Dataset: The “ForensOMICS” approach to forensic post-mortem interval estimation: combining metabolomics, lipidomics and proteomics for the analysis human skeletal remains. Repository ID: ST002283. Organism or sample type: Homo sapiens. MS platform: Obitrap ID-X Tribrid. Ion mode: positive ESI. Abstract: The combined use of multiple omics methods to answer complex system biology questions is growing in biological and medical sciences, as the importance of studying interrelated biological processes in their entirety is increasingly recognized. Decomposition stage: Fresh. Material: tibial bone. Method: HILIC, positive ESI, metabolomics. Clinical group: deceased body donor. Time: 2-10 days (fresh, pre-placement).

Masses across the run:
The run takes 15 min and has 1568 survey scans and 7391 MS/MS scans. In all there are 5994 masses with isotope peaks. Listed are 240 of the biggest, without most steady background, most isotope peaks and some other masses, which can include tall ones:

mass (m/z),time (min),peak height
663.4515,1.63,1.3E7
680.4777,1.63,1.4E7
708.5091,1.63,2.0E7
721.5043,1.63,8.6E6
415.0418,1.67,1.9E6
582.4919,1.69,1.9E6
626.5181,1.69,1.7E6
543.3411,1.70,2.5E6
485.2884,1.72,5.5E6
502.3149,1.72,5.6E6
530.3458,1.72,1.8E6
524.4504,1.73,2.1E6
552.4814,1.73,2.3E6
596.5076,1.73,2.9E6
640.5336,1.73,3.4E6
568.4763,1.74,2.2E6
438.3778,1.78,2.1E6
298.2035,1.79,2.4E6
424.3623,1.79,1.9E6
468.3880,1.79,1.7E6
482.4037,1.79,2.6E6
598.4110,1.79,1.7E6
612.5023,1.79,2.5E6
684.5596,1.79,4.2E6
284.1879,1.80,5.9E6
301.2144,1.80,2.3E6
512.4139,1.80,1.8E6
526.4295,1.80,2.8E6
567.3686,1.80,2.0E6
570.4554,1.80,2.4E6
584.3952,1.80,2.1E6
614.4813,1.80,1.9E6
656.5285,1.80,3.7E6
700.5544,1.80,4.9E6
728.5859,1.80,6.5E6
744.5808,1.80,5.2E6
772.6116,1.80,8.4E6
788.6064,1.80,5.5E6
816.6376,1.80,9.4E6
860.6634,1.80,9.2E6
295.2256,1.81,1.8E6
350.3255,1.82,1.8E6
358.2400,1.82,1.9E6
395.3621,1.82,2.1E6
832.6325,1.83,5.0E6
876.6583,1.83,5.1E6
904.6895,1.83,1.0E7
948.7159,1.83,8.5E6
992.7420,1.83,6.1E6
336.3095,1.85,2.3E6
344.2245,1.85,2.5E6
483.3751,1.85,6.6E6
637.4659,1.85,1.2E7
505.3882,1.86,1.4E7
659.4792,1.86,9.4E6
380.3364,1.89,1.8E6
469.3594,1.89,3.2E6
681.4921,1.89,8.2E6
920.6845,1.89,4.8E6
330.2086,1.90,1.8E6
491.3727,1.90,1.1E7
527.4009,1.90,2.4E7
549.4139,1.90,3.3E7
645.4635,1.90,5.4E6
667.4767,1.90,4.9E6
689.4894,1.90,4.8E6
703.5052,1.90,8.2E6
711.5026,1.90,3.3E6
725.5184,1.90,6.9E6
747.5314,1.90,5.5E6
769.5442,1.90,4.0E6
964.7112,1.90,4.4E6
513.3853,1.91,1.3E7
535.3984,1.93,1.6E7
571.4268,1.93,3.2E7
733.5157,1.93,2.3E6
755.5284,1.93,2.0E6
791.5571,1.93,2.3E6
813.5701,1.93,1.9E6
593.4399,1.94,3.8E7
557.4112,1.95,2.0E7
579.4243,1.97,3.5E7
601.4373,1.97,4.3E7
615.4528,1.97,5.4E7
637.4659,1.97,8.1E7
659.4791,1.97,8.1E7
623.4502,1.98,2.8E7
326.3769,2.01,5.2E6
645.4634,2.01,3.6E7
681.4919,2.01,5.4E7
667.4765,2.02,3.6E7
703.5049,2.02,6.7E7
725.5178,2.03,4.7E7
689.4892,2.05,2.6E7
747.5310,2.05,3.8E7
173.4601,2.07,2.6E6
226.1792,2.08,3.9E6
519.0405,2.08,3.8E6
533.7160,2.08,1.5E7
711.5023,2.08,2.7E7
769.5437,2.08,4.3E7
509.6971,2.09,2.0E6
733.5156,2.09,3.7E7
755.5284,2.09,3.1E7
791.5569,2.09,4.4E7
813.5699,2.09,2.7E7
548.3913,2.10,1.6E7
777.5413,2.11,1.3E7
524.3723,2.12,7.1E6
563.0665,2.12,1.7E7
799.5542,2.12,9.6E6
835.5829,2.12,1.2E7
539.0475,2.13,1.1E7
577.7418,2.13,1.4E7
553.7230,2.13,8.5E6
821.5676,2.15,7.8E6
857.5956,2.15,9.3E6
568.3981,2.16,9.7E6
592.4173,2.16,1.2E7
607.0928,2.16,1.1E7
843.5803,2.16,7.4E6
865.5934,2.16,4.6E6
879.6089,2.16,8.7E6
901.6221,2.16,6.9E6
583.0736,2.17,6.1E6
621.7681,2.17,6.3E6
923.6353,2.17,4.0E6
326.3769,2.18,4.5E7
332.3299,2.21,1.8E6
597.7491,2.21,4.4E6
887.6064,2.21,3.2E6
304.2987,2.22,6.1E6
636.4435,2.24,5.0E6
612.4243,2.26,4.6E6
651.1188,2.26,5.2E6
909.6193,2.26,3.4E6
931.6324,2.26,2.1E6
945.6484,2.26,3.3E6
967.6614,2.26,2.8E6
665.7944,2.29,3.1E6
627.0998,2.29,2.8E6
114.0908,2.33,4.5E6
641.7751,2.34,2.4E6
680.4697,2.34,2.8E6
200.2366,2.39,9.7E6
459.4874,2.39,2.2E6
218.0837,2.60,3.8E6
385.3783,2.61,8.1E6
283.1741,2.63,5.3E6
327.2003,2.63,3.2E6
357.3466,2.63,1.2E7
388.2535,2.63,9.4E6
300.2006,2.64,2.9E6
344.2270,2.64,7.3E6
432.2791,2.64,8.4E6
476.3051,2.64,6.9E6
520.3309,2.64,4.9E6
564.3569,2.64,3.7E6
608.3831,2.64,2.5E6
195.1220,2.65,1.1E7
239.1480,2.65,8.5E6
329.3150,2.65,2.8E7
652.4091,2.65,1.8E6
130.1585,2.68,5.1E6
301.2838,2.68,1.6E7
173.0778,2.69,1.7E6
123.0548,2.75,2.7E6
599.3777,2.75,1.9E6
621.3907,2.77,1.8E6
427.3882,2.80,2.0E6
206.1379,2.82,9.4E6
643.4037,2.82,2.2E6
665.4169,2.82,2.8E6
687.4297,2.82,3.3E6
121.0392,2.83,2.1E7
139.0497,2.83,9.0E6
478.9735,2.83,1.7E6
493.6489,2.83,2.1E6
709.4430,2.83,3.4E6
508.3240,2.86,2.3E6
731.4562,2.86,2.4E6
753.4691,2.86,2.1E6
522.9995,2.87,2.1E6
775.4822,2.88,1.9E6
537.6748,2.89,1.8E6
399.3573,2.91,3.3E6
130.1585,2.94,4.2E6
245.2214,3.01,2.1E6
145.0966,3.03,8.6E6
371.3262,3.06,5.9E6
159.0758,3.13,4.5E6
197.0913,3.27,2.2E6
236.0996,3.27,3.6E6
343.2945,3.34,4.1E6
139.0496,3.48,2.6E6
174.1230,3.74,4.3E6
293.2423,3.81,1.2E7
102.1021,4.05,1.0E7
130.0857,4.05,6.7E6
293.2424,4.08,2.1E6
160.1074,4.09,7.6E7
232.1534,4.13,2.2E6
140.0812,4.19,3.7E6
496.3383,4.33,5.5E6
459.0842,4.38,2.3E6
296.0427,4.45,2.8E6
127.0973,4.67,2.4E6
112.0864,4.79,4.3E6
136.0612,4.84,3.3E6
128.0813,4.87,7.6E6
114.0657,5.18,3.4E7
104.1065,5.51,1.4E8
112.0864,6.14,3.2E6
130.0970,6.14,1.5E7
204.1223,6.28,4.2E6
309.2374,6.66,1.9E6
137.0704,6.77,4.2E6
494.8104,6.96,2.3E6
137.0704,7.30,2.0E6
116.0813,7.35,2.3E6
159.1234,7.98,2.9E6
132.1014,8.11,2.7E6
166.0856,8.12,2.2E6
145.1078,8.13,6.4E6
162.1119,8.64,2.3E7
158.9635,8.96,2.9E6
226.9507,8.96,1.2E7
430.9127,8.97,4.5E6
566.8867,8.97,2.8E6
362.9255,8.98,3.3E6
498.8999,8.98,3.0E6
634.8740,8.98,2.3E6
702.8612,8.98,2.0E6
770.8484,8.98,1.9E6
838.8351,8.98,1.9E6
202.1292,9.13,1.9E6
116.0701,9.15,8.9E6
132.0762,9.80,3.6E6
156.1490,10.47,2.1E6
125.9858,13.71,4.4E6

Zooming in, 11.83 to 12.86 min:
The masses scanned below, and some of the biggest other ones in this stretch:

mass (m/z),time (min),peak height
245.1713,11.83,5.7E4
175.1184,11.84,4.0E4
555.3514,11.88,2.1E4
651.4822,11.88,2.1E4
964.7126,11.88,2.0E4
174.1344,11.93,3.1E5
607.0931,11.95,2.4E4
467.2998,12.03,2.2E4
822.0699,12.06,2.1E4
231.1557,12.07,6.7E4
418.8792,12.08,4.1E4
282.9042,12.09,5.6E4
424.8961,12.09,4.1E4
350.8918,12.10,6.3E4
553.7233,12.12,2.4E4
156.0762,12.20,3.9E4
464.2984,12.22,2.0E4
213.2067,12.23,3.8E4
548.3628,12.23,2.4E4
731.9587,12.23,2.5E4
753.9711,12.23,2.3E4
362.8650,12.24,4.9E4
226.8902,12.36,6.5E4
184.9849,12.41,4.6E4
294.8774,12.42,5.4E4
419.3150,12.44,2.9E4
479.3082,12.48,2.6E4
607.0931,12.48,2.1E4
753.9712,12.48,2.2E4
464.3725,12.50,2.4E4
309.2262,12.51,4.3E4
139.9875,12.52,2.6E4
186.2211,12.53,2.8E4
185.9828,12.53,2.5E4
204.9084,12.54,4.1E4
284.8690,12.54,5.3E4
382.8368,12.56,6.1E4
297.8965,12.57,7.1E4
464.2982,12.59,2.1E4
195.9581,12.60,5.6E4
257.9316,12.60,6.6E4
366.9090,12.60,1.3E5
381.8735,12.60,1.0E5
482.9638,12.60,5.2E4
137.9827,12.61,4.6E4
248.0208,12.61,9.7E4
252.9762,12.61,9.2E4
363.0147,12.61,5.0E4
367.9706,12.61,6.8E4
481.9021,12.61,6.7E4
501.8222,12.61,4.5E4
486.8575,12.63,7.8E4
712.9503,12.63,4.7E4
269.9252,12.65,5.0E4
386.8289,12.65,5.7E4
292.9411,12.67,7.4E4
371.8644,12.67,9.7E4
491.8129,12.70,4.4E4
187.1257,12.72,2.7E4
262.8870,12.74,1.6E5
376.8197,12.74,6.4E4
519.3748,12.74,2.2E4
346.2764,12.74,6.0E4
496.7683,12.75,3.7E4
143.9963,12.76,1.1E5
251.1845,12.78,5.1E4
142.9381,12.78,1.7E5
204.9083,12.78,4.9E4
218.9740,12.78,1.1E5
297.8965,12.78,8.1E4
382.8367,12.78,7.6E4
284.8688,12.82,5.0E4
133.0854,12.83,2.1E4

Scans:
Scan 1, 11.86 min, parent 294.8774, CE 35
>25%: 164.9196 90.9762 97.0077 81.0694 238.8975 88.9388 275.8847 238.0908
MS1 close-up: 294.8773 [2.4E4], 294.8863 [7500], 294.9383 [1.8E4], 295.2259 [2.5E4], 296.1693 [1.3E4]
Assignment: Likely inorganic or metal-containing ion. Estimated probability 0.65. The spectrum may be mixed.

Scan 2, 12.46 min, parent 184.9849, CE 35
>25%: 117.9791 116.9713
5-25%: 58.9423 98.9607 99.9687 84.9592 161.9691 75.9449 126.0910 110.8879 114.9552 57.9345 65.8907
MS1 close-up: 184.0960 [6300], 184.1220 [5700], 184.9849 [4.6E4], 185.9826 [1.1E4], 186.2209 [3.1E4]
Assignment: Likely inorganic or metal-containing ion. Estimated probability 0.80.

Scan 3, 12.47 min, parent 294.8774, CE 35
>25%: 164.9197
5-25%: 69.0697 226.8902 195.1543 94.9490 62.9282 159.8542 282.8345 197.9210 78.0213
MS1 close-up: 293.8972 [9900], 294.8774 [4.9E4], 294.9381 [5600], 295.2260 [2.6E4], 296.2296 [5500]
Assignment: Likely inorganic or metal-containing ion. Estimated probability 0.65.

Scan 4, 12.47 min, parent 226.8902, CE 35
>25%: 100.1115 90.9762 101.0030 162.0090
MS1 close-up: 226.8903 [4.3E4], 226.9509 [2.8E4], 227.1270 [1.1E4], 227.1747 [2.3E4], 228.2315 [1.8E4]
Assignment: Likely inorganic or metal-containing ion. A better scan would help confirm this. Estimated probability 0.78. The spectrum may be mixed.

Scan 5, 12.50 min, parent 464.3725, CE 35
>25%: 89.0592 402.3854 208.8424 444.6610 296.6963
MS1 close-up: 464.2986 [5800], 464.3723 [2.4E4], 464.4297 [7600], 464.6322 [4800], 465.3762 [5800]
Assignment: Ion formula probably C28H50NO4+. A better scan would help confirm this. Some main peaks are unassigned, so the spectrum may be mixed.

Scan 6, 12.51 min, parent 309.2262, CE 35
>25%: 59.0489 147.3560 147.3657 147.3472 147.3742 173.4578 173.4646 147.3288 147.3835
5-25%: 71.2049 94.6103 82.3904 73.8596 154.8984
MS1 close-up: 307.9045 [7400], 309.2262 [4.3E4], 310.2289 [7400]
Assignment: Ion formula probably C15H33O6+. A better scan would help confirm this. Some main peaks are unassigned, so the spectrum may be mixed.

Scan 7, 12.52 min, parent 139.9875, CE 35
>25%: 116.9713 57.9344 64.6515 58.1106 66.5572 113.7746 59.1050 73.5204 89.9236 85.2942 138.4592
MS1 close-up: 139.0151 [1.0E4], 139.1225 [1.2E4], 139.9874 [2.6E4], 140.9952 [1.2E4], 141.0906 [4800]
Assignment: Likely inorganic or metal-containing ion. A better scan would help confirm this. Estimated probability 0.78.

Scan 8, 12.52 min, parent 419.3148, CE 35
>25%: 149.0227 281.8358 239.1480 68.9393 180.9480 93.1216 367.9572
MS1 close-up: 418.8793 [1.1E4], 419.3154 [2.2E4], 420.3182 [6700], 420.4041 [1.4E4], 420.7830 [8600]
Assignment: The ion is C26H43O4+. A better scan would help confirm this. Some main peaks are unassigned, so the spectrum may be mixed.

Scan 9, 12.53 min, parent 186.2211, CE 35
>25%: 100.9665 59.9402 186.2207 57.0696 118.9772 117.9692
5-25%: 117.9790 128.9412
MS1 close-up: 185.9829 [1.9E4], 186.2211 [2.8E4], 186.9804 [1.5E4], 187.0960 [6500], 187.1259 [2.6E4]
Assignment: The ion is C12H28N+. A better scan would help confirm this. Some main peaks are unassigned, so the spectrum may be mixed.

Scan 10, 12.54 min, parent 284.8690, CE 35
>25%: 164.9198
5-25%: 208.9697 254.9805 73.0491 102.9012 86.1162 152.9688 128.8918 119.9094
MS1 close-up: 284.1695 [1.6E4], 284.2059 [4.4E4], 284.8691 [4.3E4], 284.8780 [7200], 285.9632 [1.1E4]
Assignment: Likely inorganic or metal-containing ion. Estimated probability 0.65.

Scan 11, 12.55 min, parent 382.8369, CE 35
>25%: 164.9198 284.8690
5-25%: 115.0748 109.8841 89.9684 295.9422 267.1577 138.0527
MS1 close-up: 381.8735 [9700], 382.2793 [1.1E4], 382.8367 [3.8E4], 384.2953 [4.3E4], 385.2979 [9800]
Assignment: Likely inorganic or metal-containing ion. A better scan would help confirm this. Estimated probability 0.77.

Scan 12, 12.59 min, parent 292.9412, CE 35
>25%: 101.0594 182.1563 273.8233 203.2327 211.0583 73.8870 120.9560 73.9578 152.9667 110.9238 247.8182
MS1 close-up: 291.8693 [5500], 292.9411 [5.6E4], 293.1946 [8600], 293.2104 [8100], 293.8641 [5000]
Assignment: Likely inorganic or metal-containing ion. Estimated probability 0.65.

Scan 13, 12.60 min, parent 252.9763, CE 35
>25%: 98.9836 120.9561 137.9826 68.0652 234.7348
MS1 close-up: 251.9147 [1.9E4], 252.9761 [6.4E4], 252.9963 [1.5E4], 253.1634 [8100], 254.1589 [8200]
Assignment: Likely inorganic or metal-containing ion. Estimated probability 0.65.

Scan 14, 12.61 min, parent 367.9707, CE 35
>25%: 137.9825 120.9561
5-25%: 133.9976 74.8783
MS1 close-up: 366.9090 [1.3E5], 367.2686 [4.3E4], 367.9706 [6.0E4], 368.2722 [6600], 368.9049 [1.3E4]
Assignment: Likely inorganic or metal-containing ion. Estimated probability 0.65.

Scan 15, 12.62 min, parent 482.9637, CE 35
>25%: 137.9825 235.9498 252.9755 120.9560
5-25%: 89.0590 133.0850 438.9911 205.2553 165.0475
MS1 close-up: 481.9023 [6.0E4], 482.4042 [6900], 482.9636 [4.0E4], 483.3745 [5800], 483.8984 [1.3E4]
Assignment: Likely inorganic or metal-containing ion. Estimated probability 0.80.

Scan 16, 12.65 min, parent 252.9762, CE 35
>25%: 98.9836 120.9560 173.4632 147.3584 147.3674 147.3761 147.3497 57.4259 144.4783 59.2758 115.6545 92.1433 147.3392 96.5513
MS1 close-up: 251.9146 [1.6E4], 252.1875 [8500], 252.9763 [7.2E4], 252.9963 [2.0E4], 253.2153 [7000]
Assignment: Likely inorganic or metal-containing ion. A better scan would help confirm this. Estimated probability 0.78.

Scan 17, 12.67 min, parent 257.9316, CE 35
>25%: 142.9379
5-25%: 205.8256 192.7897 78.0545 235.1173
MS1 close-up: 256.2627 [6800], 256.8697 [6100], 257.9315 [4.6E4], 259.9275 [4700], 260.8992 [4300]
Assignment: Likely inorganic or metal-containing ion. Estimated probability 0.65.

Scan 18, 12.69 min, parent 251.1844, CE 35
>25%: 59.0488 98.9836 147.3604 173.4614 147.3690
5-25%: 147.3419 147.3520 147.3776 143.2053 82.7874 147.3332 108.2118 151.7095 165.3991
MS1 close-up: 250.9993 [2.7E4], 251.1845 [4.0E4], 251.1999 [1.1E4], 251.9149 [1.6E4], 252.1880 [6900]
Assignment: Ion formula probably C12H27O5+. Some main peaks are unassigned, so the spectrum may be mixed.

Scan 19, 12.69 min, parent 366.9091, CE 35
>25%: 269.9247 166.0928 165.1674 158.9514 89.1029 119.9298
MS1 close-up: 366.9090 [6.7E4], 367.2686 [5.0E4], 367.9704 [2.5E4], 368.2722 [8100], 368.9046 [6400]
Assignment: Likely inorganic or metal-containing ion. A better scan would help confirm this. Estimated probability 0.77.

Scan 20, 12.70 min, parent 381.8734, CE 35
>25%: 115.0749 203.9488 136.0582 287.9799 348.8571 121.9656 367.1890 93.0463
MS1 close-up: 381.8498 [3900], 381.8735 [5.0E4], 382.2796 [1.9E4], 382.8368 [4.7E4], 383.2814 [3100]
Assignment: Likely inorganic or metal-containing ion. A better scan would help confirm this. Estimated probability 0.78.

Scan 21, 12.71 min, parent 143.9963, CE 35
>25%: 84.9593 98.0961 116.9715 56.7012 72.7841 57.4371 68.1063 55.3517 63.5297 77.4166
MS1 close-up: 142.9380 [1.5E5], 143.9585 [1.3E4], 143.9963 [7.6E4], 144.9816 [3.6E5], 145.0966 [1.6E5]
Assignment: Likely inorganic or metal-containing ion. A better scan would help confirm this. Estimated probability 0.78.

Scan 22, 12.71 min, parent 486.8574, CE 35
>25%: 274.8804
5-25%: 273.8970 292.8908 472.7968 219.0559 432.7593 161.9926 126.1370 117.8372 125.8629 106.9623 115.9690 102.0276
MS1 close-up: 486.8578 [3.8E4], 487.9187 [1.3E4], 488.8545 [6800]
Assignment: Likely inorganic or metal-containing ion. Estimated probability 0.65.

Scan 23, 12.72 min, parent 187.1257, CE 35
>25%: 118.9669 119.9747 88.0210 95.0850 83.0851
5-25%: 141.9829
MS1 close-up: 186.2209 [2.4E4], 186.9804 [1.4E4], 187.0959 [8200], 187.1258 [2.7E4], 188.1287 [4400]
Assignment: The ion is C9H19N2S+. A better scan would help confirm this. Some main peaks are unassigned, so the spectrum may be mixed.

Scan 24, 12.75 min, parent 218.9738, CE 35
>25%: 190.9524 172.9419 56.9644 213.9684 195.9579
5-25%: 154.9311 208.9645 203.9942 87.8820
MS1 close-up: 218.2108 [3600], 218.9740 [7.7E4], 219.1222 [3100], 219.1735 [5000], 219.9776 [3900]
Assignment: Likely inorganic or metal-containing ion. Estimated probability 0.80.

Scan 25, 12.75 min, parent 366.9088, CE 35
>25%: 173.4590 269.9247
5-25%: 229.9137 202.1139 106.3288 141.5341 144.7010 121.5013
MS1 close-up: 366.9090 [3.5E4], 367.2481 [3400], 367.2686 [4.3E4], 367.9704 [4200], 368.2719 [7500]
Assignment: Likely inorganic or metal-containing ion. A better scan would help confirm this. Estimated probability 0.78. The spectrum may be mixed.

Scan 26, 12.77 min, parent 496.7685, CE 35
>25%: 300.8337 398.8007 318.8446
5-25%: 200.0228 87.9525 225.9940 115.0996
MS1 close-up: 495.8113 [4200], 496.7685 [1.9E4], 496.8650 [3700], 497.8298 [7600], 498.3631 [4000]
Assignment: Likely inorganic or metal-containing ion. Estimated probability 0.65.

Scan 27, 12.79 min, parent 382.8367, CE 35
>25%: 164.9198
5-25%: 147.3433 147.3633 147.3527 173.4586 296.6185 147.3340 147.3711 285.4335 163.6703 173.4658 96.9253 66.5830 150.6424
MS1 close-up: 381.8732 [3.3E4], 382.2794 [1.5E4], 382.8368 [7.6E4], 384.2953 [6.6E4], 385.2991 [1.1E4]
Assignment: Likely inorganic or metal-containing ion. A better scan would help confirm this. Estimated probability 0.78.

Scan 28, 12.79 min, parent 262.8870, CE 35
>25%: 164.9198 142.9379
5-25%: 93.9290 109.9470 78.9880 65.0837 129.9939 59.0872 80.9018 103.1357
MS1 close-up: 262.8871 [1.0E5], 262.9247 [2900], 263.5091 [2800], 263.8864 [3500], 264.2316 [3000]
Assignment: Likely inorganic or metal-containing ion. A better scan would help confirm this. Estimated probability 0.78.

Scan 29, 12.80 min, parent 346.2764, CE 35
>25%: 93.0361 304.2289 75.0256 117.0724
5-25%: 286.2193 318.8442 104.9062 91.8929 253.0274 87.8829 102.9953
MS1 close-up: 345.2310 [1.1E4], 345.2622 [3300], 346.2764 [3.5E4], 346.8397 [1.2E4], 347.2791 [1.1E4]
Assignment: Losses from the precursor: C3H6 to 304.2289. Tentative formulas, best first: C19H40NO2S+ 0.13. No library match.

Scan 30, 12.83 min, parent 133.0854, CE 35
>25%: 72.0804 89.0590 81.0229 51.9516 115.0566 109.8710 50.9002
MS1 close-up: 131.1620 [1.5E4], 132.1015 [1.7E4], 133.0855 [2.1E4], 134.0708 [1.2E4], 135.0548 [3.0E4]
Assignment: Likely formula C6H12O3 ([M+H]+, ion C6H13O3+). Some main peaks are unassigned, so the spectrum may be mixed.

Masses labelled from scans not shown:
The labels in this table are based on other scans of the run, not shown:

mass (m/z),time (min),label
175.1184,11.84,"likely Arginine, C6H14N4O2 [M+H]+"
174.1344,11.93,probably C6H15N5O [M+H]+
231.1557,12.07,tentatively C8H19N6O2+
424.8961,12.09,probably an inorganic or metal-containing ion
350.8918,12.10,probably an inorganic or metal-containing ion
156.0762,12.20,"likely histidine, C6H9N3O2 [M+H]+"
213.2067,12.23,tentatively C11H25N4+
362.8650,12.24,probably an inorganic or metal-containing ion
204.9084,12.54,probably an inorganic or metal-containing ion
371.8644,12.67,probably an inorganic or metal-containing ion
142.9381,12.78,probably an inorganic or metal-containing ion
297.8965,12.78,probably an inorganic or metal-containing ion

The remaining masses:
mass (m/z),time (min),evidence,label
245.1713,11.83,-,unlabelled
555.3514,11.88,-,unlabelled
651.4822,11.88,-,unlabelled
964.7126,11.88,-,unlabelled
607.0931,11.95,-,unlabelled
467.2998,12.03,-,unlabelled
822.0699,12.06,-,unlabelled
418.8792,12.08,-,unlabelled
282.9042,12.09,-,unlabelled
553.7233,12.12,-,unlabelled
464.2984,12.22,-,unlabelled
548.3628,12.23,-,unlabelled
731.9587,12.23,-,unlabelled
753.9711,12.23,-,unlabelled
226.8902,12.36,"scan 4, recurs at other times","probably an inorganic or metal-containing ion (perhaps background, or a peak's tail)"
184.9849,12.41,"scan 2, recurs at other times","probably an inorganic or metal-containing ion (perhaps background, or a peak's tail)"
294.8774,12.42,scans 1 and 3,probably an inorganic or metal-containing ion
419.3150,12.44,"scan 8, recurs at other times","probably C26H43O4+ (the spectrum may be mixed) (perhaps background, or a peak's tail)"
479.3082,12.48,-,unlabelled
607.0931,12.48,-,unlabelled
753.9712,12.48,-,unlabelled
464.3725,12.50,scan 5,tentatively C28H50NO4+ (the spectrum may be mixed)
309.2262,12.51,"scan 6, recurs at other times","tentatively C15H33O6+ (the spectrum may be mixed) (perhaps background, or a peak's tail)"
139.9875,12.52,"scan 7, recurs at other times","probably an inorganic or metal-containing ion (perhaps background, or a peak's tail)"
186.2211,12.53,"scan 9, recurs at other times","probably C12H28N+ (the spectrum may be mixed) (perhaps background, or a peak's tail)"
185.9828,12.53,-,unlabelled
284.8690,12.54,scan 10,probably an inorganic or metal-containing ion
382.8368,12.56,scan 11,probably an inorganic or metal-containing ion
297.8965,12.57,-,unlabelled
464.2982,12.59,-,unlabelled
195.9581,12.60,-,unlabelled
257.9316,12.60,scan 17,probably an inorganic or metal-containing ion
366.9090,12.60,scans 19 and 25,probably an inorganic or metal-containing ion
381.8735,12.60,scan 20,probably an inorganic or metal-containing ion
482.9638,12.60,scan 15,probably an inorganic or metal-containing ion
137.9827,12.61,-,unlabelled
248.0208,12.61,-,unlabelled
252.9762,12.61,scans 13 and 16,probably an inorganic or metal-containing ion
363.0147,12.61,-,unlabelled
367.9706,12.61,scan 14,probably an inorganic or metal-containing ion
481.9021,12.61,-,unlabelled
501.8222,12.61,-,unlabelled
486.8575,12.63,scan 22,probably an inorganic or metal-containing ion
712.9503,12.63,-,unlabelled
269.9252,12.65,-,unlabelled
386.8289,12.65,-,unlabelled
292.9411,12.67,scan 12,probably an inorganic or metal-containing ion
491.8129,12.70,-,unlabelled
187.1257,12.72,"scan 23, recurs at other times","probably C9H19N2S+ (the spectrum may be mixed) (perhaps background, or a peak's tail)"
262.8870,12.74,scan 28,probably an inorganic or metal-containing ion
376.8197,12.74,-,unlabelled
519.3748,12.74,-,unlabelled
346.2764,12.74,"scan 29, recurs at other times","unlabelled (perhaps background, or a peak's tail)"
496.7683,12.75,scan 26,probably an inorganic or metal-containing ion
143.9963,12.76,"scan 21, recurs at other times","probably an inorganic or metal-containing ion (perhaps background, or a peak's tail)"
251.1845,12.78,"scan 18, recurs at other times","tentatively C12H27O5+ (the spectrum may be mixed) (perhaps background, or a peak's tail)"
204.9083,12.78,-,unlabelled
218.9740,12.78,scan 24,probably an inorganic or metal-containing ion
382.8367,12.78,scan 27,probably an inorganic or metal-containing ion
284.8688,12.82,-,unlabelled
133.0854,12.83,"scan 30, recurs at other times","probably C6H12O3 [M+H]+ (the spectrum may be mixed) (perhaps background, or a peak's tail)"